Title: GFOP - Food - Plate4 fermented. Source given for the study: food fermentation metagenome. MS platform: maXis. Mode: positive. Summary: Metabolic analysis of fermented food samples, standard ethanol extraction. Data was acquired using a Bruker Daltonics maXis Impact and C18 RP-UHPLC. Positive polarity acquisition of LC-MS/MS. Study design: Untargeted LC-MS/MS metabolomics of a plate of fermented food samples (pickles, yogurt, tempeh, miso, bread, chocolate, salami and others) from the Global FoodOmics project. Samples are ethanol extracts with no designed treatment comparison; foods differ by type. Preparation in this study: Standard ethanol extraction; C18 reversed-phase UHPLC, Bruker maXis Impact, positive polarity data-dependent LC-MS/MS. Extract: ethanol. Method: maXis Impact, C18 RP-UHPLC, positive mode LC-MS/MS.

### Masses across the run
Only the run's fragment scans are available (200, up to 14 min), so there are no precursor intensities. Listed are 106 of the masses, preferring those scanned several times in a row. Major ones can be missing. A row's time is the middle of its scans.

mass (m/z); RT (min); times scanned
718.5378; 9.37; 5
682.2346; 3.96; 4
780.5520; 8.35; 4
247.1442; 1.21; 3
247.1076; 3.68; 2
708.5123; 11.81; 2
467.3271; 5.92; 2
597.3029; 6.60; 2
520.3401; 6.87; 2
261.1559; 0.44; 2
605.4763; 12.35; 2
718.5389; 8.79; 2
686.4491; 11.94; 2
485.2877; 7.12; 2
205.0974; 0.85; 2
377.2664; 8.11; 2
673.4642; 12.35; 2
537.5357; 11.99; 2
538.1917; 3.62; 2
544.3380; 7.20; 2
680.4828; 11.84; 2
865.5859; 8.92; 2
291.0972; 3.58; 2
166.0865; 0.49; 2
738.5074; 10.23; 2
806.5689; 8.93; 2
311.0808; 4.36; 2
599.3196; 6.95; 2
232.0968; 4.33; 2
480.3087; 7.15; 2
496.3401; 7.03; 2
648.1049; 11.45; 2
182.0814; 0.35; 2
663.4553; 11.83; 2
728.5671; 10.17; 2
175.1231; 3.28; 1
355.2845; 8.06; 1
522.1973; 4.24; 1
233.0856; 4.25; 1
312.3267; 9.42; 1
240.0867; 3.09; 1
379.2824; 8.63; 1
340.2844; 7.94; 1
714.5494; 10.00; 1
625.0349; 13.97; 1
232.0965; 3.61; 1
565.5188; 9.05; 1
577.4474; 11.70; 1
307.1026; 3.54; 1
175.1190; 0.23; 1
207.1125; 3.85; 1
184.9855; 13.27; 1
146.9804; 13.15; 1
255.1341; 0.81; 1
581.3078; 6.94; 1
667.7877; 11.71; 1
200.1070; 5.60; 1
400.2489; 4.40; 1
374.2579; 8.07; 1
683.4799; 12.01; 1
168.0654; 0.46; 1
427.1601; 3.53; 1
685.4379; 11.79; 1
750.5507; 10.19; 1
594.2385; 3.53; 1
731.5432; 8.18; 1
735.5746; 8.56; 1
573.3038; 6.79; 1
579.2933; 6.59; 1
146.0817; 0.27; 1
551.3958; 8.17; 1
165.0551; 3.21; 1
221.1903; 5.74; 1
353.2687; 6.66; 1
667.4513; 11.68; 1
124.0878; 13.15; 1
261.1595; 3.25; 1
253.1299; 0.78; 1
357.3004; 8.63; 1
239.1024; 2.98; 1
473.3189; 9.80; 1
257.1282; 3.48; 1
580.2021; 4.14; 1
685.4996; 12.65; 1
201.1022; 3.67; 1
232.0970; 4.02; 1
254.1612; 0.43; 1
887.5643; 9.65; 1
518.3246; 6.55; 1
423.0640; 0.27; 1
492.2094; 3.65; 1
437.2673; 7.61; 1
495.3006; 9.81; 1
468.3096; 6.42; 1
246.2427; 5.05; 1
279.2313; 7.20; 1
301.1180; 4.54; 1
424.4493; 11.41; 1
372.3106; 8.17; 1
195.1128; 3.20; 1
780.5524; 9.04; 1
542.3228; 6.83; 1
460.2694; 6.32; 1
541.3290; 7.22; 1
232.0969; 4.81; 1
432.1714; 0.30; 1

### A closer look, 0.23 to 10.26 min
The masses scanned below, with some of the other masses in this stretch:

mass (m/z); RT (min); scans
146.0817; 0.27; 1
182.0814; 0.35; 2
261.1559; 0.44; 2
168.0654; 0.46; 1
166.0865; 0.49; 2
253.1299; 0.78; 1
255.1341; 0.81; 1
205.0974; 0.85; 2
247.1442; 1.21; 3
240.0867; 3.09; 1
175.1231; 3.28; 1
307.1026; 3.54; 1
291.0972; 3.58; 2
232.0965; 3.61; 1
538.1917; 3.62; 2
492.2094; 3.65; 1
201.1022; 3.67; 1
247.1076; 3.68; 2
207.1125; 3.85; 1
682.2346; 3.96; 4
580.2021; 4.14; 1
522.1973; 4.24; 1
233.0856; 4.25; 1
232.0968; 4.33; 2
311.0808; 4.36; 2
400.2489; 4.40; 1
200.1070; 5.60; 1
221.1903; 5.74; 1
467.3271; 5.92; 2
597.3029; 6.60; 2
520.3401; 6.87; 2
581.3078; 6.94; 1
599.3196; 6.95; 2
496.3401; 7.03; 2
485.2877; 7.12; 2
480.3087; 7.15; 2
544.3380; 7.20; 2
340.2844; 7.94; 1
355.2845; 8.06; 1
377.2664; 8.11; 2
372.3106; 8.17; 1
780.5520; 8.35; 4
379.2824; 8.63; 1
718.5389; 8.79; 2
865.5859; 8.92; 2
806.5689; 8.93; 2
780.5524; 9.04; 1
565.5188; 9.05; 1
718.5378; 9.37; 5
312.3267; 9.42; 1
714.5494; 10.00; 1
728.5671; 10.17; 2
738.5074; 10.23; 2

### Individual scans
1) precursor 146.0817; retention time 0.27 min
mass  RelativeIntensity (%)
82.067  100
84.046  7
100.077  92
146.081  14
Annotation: Precursor loses CH2O2 to 100.077, CH2O2 + H2O to 82.067. Low-mass fragments fit 100.077 C5H10NO+. No formula scored well. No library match.

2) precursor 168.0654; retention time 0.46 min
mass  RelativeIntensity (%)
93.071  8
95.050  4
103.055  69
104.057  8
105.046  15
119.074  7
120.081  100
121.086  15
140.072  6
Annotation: Candidate ion formulas, none certain: C8H10NO3+ 0.91. The first would be C8H9NO3 as [M+H]+. Assuming C8H10NO3+: assigned product ions: 95.050 C6H7O+, 93.071 C7H9+. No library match.

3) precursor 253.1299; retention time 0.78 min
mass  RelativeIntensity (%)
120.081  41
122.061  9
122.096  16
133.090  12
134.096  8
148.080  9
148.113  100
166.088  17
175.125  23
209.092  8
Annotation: Low-mass fragments fit 122.061 C7H8NO+, 120.081 C8H10N+. Often a marker: 120.081 (phenylalanine immonium); isomers are possible. No formula scored well. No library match.

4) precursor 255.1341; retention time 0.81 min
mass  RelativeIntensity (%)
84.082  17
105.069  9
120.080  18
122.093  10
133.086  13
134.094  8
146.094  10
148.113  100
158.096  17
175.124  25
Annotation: C12H19N2O4+; most likely C12H18N2O4 as [M+H]+. No structure assigned. Confidence 0.88.
Fragment ions:
133.086 C6H13O3+
148.113 C10H14N+
158.096 C11H12N+
175.124 C11H15N2+

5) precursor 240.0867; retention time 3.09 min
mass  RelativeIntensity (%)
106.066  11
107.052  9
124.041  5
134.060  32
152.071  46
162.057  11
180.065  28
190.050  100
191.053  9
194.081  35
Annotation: Low-mass fragments fit 152.071 C8H10NO2+, 106.066 C7H8N+. No formula scored well. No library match.

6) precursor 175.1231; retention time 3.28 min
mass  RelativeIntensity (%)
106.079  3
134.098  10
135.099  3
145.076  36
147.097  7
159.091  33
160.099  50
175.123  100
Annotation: Best ion formula, uncertain: C11H15N2+. This spectrum alone may not be enough to confirm it. Confidence 0.84.
Candidates for C11H14N2 [M+H]+, with the chance of each:
17% 1,2,5,6-tetramethylbenzimidazole, Cc1cc2nc(C)n(C)c2cc1C
83% something else
Fragment ions:
134.098 C9H12N+
145.076 C9H9N2+
159.091 C10H11N2+
160.099 C10H12N2+•
175.123 precursor

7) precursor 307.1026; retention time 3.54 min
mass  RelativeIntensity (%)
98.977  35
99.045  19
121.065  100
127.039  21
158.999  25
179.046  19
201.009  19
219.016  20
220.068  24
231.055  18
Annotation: Best ion formula, uncertain: C12H19O9+. This spectrum alone may not be enough to confirm it. Much of the strong signal is not assigned to this ion.

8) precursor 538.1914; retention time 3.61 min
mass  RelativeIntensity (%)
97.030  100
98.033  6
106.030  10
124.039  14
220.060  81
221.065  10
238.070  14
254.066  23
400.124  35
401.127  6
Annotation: [M+H]+ of C25H31NO12; a weak lead is O=C(OCC1(O)COC(OC2C(Oc3ccc(CCO)cc3)OC(CO)C(O)C2O)C1O)c1cccnc1 or something close to it. Confidence 0.56. Likely class: Organooxygen compounds.
Fragment ions:
97.030 C5H5O2+
106.030 C6H4NO+
124.039 C6H6NO2+
220.060 C11H10NO4+

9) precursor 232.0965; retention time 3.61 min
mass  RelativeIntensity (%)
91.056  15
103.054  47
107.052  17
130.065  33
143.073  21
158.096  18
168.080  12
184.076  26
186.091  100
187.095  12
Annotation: C13H14NO3+; most likely C13H13NO3 as [M+H]+. No structure assigned. Confidence 0.92. Likely class: Carboxylic acids and derivatives.
Candidates for C13H13NO3 [M+H]+, with the chance of each:
14% 2-(furan-2-ylamino)-3-phenylpropanoic acid, O=C(O)C(Cc1ccccc1)Nc1ccco1
14% O=C(O)C(Cc1ccccc1)N1CC=CC1=O (in silico)
3% 2-(but-3-ynoylamino)-3-phenylpropanoic acid, C#CCC(=O)NC(Cc1ccccc1)C(=O)O
69% something else
Fragment ions:
103.054 C8H7+
130.065 C9H8N+
143.073 C10H9N+•
158.096 C11H12N+
168.080 C9H12O3+•
184.076 C12H10NO+

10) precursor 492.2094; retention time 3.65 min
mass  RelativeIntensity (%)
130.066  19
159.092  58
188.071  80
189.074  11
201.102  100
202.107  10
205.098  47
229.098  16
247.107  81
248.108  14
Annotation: Low-mass fragments fit 159.092 C10H11N2+, 130.066 C9H8N+. Often a marker: 159.092 (tryptophan immonium), 130.066 (indole methylene); isomers are possible. Candidate ion formulas, none certain: C22H30N5O8+ 0.08. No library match.

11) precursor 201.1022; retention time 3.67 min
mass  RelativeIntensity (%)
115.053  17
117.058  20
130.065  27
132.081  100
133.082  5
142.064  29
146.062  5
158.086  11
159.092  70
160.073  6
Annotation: Best ion formula, uncertain: C12H13N2O+. This spectrum alone may not be enough to confirm it. Confidence 0.83.
Fragment ions:
117.058 C8H7N+•
130.065 C9H8N+
132.081 C9H10N+
159.092 C10H11N2+

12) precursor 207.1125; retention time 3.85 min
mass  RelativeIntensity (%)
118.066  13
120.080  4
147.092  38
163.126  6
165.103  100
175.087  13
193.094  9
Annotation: Precursor loses CH4O to 175.087, C2H2O to 165.103, C2H4O2 to 147.092. Candidate ion formulas, none certain: C11H15N2O2+ 0.64. Assuming C11H15N2O2+: fragment formulas: 175.087 C10H11N2O+, 165.103 C9H13N2O+, 147.092 C9H11N2+, 118.066 C8H8N+. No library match.

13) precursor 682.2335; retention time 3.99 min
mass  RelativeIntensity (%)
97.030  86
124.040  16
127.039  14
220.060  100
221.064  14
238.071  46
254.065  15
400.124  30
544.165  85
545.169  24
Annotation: C31H40NO16+; most likely C31H39NO16 as [M+H]+. No structure assigned. Confidence 0.82.
Fragment ions:
97.030 C5H5O2+
124.040 C6H6NO2+
127.039 C6H7O3+
238.071 C11H12NO5+
400.124 C17H22NO10+

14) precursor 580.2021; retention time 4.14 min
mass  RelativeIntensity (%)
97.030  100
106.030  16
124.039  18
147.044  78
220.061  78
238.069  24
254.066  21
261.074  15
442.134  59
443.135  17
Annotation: C27H34NO13+; most likely C27H33NO13 as [M+H]+. No structure assigned. Confidence 0.84.
Fragment ions:
97.030 C5H5O2+
106.030 C6H4NO+
124.039 C6H6NO2+
147.044 C9H7O2+
220.061 C11H10NO4+
254.066 C11H12NO6+

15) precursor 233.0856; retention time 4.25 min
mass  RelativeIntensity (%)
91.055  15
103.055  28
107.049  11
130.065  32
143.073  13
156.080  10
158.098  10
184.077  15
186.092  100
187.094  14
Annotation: Low-mass fragments fit 158.098 C11H12N+, 130.065 C9H8N+, 103.055 C8H7+, 91.055 C7H7+. Often a marker: 130.065 (indole methylene); isomers are possible. No formula scored well. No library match.

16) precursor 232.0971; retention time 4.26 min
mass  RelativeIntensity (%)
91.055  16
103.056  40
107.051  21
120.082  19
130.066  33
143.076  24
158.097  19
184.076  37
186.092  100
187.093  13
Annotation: Precursor loses CH2O2 to 186.092, C2H2O3 to 158.097. Low-mass fragments fit 158.097 C11H12N+. No formula scored well. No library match.

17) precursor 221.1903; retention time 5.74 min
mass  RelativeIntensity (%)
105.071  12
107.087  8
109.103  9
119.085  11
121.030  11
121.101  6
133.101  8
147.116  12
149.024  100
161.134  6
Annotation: C15H25O+; most likely C15H24O as [M+H]+. No structure assigned. Much of the strong signal is not assigned to this ion.

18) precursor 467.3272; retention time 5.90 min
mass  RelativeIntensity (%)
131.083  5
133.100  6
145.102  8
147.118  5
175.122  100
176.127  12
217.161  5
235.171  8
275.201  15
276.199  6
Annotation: Low-mass fragments fit 147.118 C11H15+, 145.102 C11H13+. No formula scored well. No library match.

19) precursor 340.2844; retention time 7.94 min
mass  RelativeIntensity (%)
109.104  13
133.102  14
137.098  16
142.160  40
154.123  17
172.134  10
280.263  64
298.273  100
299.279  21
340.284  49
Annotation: Low-mass fragments fit 172.134 C9H18NO2+, 142.160 C9H20N+, 133.102 C10H13+. No formula scored well. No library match.

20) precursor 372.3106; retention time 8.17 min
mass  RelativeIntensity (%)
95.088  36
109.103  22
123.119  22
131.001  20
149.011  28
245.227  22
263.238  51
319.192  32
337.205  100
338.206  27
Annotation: The ion is C21H42NO4+. Much of the strong signal is not assigned to this ion.

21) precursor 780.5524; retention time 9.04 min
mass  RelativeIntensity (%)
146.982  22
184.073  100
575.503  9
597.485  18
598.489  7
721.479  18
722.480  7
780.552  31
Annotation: Best ion formula, uncertain: C42H80NNaO8P+. Confidence 0.62. Likely class: Glycerophospholipids.
Fragment ions:
146.982 C2H5NaO4P+
575.503 C35H68NaO4+
721.479 C39H71NaO8P+
780.552 precursor

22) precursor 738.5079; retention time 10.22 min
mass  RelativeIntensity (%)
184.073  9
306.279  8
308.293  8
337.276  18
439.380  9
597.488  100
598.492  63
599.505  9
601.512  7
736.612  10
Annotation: The ion is C41H73NO8P+.

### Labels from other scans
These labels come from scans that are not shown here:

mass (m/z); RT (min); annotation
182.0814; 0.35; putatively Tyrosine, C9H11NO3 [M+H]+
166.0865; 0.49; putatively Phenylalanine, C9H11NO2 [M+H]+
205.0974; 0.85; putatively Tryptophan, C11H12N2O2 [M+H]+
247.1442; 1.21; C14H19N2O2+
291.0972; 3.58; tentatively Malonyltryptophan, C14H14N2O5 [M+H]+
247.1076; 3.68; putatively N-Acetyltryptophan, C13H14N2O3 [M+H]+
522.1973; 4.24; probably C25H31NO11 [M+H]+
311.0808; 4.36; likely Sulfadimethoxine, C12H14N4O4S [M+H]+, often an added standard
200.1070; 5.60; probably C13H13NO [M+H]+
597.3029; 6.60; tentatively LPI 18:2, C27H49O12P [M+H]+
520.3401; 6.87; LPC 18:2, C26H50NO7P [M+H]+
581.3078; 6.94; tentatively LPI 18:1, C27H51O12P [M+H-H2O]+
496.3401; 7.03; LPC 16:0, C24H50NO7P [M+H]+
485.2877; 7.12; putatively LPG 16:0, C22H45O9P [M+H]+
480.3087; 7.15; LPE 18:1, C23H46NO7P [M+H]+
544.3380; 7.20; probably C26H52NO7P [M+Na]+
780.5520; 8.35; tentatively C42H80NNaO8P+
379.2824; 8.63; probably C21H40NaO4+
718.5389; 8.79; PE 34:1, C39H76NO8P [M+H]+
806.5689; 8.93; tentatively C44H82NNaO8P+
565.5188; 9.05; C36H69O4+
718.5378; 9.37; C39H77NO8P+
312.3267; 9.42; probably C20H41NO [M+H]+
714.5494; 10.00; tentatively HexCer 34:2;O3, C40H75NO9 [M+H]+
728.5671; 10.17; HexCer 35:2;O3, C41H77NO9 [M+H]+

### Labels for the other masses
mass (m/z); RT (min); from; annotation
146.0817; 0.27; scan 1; not assigned
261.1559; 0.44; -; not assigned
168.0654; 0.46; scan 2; not assigned
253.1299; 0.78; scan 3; not assigned
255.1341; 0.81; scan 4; probably C12H18N2O4 [M+H]+
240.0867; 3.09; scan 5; not assigned
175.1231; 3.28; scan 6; tentatively C11H15N2+
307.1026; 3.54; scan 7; tentatively C12H19O9+ (the spectrum may be mixed)
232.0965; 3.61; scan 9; probably C13H13NO3 [M+H]+
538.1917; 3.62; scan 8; tentatively O=C(OCC1(O)COC(OC2C(Oc3ccc(CCO)cc3)OC(CO)C(O)C2O)C1O)c1cccnc1 or an isomer, C25H31NO12 [M+H]+
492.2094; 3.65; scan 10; not assigned
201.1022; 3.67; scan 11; tentatively C12H13N2O+
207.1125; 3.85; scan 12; not assigned
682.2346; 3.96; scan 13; probably C31H39NO16 [M+H]+
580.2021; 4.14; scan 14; probably C27H33NO13 [M+H]+
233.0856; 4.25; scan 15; not assigned
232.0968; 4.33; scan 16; not assigned
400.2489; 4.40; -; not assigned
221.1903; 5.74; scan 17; probably C15H24O [M+H]+ (the spectrum may be mixed)
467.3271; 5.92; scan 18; not assigned
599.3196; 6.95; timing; probably [M+H]+ of the molecule that gives 581.3078 (tentatively LPI 18:1)
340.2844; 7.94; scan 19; not assigned
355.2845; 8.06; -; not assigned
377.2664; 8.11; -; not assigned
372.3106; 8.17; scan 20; probably C21H42NO4+ (the spectrum may be mixed)
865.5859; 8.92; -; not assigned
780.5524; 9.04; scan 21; tentatively C42H80NNaO8P+
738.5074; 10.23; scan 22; probably C41H73NO8P+

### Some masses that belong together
- At 6.94 min, 2 masses probably come from one molecule, tentatively LPI 18:1 (C27H51O12P): 581.3078 [M+H-H2O]+ and 599.3196 [M+H]+.